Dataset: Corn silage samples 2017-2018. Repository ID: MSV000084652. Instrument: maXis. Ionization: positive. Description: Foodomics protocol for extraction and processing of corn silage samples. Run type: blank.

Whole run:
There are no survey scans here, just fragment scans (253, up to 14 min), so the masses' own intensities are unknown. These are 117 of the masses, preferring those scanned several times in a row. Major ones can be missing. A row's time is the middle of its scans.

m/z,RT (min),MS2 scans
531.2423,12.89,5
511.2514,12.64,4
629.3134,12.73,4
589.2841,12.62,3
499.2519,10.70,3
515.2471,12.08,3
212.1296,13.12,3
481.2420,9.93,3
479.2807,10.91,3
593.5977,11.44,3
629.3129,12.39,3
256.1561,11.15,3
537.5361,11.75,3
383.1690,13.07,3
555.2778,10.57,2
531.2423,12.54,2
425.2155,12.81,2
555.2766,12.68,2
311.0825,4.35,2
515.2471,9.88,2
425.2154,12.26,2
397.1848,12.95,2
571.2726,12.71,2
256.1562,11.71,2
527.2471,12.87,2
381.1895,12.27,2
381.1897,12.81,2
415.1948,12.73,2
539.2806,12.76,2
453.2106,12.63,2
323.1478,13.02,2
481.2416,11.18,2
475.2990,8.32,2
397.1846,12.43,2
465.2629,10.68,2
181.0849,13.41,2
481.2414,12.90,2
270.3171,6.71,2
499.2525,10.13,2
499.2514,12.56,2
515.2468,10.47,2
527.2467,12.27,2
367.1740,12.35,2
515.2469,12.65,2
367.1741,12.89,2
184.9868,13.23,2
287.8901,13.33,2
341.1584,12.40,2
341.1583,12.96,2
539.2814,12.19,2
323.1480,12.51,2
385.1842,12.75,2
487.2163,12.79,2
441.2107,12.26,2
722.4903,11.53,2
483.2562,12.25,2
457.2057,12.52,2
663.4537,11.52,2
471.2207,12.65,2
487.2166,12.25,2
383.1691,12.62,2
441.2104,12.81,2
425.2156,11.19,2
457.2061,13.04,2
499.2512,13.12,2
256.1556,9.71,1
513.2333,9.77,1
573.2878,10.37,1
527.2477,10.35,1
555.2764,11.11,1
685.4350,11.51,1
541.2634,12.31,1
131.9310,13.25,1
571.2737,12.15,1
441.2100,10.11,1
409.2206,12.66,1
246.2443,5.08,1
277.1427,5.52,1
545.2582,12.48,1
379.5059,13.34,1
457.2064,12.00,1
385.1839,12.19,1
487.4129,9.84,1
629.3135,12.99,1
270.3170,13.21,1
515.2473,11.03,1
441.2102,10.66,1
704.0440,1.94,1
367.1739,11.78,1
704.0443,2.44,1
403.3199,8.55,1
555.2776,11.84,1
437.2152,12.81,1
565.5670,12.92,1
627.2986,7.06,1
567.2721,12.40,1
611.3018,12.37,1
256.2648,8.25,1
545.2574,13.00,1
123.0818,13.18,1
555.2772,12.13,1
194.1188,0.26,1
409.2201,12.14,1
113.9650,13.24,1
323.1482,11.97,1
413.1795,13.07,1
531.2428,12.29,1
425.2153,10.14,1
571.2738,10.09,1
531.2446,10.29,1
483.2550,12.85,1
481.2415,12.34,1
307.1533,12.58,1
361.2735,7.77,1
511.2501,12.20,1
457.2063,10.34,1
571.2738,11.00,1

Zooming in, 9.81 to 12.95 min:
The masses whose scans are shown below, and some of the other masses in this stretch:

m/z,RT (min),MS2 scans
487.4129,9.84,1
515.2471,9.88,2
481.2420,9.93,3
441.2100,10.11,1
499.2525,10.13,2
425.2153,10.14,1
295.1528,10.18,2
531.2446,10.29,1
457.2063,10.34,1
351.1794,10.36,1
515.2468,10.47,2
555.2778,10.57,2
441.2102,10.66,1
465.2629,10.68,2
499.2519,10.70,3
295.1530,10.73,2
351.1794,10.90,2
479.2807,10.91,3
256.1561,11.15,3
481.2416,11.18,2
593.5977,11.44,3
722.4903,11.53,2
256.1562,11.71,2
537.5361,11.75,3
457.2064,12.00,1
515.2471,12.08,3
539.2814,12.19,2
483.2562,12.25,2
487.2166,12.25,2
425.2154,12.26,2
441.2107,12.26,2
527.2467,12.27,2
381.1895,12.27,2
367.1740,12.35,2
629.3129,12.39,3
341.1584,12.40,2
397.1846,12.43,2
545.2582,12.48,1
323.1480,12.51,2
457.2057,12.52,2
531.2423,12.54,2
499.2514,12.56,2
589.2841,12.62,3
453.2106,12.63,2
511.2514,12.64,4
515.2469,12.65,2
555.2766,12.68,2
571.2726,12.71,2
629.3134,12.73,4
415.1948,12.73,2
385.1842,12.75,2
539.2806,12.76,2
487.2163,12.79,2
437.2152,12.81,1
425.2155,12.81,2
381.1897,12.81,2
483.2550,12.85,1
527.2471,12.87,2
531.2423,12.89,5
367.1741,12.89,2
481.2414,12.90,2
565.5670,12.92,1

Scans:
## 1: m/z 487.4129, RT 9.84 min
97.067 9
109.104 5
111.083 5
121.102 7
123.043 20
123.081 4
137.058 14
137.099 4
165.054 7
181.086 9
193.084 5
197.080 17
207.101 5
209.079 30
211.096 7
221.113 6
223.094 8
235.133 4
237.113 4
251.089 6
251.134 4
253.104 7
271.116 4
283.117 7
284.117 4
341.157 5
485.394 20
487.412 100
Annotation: By mass alone: 137.099 C9H13O+, 121.102 C9H13+, 97.067 C6H9O+. No formula scored well. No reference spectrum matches.

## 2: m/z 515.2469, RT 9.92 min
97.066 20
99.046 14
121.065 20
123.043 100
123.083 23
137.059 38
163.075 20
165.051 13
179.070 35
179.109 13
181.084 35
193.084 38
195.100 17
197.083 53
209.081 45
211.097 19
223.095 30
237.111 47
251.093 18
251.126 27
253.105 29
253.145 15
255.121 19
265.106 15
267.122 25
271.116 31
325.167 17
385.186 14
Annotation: Ion formula probably C21H35N6O9+. The call may need more than this one scan. (p = 0.66).
Assigned peaks:
  163.075 C6H7N6+
  99.046 C5H7O2+
  97.066 C6H9O+

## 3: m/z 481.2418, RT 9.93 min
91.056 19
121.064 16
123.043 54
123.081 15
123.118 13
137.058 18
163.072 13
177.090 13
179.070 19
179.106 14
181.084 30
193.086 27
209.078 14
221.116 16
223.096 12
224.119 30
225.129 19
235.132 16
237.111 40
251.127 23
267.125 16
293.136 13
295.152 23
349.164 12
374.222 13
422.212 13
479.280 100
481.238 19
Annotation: By mass alone: 123.118 C9H15+, 91.056 C7H7+. No formula scored well. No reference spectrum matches.

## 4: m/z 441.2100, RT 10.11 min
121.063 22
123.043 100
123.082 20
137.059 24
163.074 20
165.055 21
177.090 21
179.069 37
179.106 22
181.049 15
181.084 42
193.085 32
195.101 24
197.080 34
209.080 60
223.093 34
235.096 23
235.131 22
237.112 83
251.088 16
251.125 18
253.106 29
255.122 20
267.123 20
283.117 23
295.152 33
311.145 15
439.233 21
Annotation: No formula scored well. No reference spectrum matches.

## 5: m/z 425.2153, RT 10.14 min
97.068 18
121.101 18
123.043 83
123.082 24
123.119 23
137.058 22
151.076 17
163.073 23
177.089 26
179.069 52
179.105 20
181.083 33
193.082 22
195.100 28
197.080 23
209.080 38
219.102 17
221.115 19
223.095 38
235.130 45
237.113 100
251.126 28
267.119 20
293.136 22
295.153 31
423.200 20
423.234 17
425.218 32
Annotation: C20H34NaO8+; most likely C20H34O8 as [M+Na]+. No structure assigned. (p = 0.89).
Assigned peaks:
  425.218 precursor
  163.073 C8H12NaO2+
  123.119 C9H15+
  121.101 C9H13+

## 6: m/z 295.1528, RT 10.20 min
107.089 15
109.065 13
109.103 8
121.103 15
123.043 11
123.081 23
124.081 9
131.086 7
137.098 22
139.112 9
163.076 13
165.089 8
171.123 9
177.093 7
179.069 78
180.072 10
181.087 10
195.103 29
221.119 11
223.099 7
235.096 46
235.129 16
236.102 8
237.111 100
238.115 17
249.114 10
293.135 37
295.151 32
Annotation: Ion formula probably C16H23O5+. The call may need more than this one scan.

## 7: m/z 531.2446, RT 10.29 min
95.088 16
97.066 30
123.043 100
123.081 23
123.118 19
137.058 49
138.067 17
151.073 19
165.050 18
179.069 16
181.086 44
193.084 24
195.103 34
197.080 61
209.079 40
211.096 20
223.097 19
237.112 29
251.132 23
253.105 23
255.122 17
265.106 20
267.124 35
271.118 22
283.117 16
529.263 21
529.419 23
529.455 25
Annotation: By mass alone: 123.118 C9H15+. No formula scored well. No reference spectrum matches.

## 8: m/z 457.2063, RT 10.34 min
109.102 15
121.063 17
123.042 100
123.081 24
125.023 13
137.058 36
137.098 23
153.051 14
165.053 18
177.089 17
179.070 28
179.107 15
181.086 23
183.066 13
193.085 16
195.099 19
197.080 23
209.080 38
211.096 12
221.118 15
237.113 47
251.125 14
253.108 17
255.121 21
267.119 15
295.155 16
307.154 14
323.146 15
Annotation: C20H34NaO10+; most likely C20H34O10 as [M+Na]+. No structure assigned. A better scan would help confirm this. (p = 0.77).
Assigned peaks:
  211.096 C9H16NaO4+
  193.085 C9H14NaO3+
  137.098 C9H13O+
  109.102 C8H13+

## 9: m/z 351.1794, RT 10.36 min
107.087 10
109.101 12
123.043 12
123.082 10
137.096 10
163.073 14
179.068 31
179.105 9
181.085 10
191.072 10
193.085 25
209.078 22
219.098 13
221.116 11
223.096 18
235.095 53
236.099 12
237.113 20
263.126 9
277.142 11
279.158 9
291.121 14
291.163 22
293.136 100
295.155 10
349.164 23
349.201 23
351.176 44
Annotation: C17H28NaO6+; most likely C17H28O6 as [M+Na]+. No structure assigned. (p = 0.81).
Assigned peaks:
  291.163 C17H23O4+
  291.121 C14H20NaO5+ (loss of C3H8O)
  279.158 C14H24NaO4+ (loss of C3H4O2)
  277.142 C14H22NaO4+ (loss of C3H6O2)
  263.126 C13H20NaO4+ (loss of C4H8O2)
  235.095 C11H16NaO4+ (loss of C6H12O2)
  193.085 C9H14NaO3+ (loss of C8H14O3)
  191.072 C11H11O3+
  163.073 C8H12NaO2+ (loss of C9H16O4)
  107.087 C8H11+

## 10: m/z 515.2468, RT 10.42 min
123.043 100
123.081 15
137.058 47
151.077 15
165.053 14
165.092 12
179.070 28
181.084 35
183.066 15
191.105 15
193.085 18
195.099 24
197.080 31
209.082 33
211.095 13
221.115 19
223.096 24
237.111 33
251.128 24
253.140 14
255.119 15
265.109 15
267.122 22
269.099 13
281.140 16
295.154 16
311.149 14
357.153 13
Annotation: Ion formula probably C21H35N6O9+. The call may need more than this one scan. (p = 0.53).
Assigned peaks:
  357.153 C13H21N6O6+ (loss of C8H14O3)
  165.092 C10H13O2+
  151.077 C9H11O2+

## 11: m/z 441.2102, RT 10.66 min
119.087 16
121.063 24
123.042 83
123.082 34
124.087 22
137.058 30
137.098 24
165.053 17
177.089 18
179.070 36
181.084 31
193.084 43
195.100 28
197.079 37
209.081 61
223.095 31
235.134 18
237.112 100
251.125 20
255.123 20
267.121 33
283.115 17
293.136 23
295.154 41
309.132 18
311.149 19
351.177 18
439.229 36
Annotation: C20H34NaO9+; most likely C20H34O9 as [M+Na]+. No structure assigned. A better scan would help confirm this. (p = 0.72).
Assigned peaks:
  311.149 C14H24NaO6+ (loss of C6H10O3)
  309.132 C14H22NaO6+ (loss of C6H12O3)
  193.084 C9H14NaO3+
  137.098 C9H13O+
  119.087 C9H11+

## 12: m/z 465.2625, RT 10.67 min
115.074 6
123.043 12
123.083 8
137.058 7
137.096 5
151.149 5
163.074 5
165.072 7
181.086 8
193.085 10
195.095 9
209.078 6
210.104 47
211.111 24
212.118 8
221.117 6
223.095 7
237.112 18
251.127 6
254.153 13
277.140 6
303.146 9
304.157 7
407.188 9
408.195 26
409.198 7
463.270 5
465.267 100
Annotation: Tentative formulas, best first: C24H37N2O7+ 0.24. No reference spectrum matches.

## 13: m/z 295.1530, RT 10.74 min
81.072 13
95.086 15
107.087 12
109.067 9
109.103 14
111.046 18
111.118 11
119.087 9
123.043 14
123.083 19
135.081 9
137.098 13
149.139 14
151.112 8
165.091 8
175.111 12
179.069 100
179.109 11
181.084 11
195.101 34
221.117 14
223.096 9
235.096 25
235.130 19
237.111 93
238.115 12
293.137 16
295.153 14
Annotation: Ion formula probably C16H23O5+. The call may need more than this one scan.

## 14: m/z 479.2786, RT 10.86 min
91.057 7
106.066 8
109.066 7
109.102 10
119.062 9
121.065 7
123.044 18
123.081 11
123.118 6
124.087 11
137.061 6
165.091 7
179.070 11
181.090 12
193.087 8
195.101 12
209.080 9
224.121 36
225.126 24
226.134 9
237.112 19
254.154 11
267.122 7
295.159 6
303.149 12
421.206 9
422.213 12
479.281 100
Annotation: Ion formula probably C25H39N2O7+. The call may need more than this one scan. (p = 0.51).
Assigned peaks:
  479.281 precursor
  225.126 C11H17N2O3+
  193.087 C11H13O3+
  165.091 C10H13O2+
  123.118 C9H15+
  119.062 C7H7N2+
  109.102 C8H13+
  109.066 C7H9O+
  106.066 C7H8N+

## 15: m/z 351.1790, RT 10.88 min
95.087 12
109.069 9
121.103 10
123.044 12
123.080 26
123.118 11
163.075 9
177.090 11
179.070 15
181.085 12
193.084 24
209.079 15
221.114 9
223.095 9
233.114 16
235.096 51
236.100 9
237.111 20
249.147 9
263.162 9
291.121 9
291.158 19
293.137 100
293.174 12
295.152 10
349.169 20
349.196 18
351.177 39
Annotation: C17H28NaO6+; most likely C17H28O6 as [M+Na]+. No structure assigned. (p = 0.82).
Assigned peaks:
  351.177 precursor
  293.174 C15H26NaO4+ (loss of C2H2O2)
  293.137 C14H22NaO5+ (loss of C3H6O)
  291.158 C15H24NaO4+ (loss of C2H4O2)
  291.121 C14H20NaO5+ (loss of C3H8O)
  263.162 C14H24NaO3+ (loss of C3H4O3)
  249.147 C13H22NaO3+ (loss of C4H6O3)
  235.096 C11H16NaO4+ (loss of C6H12O2)
  193.084 C9H14NaO3+ (loss of C8H14O3)
  163.075 C8H12NaO2+ (loss of C9H16O4)
  123.118 C9H15+
  121.103 C9H13+
  95.087 C7H11+

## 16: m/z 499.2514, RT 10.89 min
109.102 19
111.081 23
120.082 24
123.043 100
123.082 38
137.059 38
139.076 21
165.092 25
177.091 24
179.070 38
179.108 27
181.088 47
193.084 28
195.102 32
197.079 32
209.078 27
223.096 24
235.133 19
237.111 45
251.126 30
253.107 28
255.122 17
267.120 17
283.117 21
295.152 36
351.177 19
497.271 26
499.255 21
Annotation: By mass alone: 120.082 C8H10N+, 109.102 C8H13+. No formula scored well. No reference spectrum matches.

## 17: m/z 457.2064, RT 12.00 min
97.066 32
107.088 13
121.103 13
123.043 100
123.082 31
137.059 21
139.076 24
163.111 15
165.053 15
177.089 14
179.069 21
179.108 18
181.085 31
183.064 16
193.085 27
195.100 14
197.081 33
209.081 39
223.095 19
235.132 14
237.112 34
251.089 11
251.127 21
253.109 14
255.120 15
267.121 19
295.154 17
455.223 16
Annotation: By mass alone: 121.103 C9H13+, 107.088 C8H11+. No formula scored well. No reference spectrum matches.

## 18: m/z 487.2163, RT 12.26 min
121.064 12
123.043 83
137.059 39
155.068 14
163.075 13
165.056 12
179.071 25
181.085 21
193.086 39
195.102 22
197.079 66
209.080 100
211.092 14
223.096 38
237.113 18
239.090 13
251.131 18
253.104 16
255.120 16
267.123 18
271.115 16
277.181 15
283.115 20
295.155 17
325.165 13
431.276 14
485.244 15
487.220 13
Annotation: Precursor loses C6H10O5 to 325.165. No formula scored well. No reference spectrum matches.

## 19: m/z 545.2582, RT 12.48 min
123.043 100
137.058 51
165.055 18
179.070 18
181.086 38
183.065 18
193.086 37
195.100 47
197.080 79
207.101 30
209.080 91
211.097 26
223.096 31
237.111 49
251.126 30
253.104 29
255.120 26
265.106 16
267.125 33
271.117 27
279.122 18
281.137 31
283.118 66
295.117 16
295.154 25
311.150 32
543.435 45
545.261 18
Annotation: Tentative formulas, best first: C24H42NaO12+ 0.08. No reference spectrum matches.

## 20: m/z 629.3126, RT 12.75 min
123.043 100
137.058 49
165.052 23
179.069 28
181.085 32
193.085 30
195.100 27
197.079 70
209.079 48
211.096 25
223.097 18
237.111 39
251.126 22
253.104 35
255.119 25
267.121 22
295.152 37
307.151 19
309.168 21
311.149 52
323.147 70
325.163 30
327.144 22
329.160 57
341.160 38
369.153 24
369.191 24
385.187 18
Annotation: Tentative formulas, best first: C36H46NaO8+ 0.13. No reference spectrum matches.

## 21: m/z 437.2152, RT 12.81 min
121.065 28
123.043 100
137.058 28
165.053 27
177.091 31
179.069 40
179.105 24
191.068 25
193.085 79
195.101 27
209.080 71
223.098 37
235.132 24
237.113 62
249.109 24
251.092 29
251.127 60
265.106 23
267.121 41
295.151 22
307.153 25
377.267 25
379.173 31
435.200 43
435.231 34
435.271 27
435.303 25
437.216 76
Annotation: C21H34NaO8+; most likely C21H34O8 as [M+Na]+. No structure assigned. A better scan would help confirm this. (p = 0.82).
Assigned peaks:
  437.216 precursor
  379.173 C18H28NaO7+ (loss of C3H6O)
  307.153 C15H24NaO5+ (loss of C6H10O3)
  265.106 C12H18NaO5+ (loss of C9H16O3)
  193.085 C9H14NaO3+

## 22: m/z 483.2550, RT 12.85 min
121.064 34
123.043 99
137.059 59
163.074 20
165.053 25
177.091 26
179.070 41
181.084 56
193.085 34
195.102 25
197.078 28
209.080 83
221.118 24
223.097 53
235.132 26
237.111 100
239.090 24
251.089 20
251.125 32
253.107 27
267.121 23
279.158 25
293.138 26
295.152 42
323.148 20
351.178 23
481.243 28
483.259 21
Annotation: No formula scored well. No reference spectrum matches.

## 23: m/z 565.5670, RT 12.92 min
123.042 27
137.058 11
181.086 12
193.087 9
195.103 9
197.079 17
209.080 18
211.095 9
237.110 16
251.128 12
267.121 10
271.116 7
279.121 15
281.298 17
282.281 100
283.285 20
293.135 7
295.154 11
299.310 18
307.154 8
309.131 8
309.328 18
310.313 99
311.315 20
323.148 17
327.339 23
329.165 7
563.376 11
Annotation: Ion formula probably C36H73N2O2+. The call may need more than this one scan. (p = 0.56).
Assigned peaks:
  327.339 C20H43N2O+
  310.313 C20H40NO+
  309.328 C20H41N2+
  299.310 C18H39N2O+
  282.281 C18H36NO+
  281.298 C18H37N2+
Ranked candidates for C36H72N2O2 [M+H]+:
  N-[2-(hexadecanoylamino)ethyl]octadecanamide, CCCCCCCCCCCCCCCCCC(=O)NCCNC(=O)CCCCCCCCCCCCCCC, p=8%
  CCCCCCCCCCCCCCCC(=O)NCCN(CC)C(=O)CCCCCCCCCCCCCCC (in silico), p=4%
  other, p=88%

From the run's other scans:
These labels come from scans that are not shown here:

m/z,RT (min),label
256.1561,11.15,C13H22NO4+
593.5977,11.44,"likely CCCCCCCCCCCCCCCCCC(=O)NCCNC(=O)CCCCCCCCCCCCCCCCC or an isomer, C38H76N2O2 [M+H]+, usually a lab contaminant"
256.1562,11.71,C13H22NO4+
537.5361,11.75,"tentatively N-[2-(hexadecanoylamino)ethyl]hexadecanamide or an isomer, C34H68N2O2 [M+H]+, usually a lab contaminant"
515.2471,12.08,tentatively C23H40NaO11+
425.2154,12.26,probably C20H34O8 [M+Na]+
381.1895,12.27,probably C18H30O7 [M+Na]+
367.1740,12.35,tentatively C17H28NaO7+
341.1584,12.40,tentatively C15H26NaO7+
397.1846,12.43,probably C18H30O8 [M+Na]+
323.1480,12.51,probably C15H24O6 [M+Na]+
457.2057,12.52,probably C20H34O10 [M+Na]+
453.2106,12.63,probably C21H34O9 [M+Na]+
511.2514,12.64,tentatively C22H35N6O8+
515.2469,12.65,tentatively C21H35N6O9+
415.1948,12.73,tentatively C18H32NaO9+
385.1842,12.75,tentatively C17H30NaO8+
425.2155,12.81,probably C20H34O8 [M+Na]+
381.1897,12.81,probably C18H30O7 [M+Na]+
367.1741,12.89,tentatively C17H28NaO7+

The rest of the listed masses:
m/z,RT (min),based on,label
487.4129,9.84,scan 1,not assigned
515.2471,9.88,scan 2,tentatively C21H35N6O9+
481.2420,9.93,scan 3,not assigned
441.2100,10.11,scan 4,not assigned
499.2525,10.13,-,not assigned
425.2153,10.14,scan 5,probably C20H34O8 [M+Na]+
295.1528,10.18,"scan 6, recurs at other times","tentatively C16H23O5+ (perhaps background, or a peak's tail)"
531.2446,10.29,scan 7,not assigned
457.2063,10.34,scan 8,probably C20H34O10 [M+Na]+
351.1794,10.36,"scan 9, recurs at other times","probably C17H28O6 [M+Na]+ (perhaps background, or a peak's tail)"
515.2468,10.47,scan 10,tentatively C21H35N6O9+
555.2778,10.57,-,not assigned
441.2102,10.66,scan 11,probably C20H34O9 [M+Na]+
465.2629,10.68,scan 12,not assigned
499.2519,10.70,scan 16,not assigned
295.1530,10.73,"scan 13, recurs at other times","tentatively C16H23O5+ (perhaps background, or a peak's tail)"
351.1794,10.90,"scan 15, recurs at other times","probably C17H28O6 [M+Na]+ (perhaps background, or a peak's tail)"
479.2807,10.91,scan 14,tentatively C25H39N2O7+
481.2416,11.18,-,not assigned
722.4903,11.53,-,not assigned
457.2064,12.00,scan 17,not assigned
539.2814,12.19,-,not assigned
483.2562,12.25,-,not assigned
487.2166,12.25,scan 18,not assigned
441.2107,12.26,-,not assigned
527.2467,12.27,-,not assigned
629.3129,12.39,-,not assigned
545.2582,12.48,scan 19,not assigned
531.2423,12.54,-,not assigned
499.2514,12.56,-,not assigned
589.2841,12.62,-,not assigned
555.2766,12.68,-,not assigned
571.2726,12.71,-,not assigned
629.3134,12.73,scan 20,not assigned
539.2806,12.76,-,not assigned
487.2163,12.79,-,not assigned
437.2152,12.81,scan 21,probably C21H34O8 [M+Na]+
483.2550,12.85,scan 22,not assigned
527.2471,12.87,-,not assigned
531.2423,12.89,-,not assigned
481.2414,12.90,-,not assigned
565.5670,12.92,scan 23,tentatively C36H73N2O2+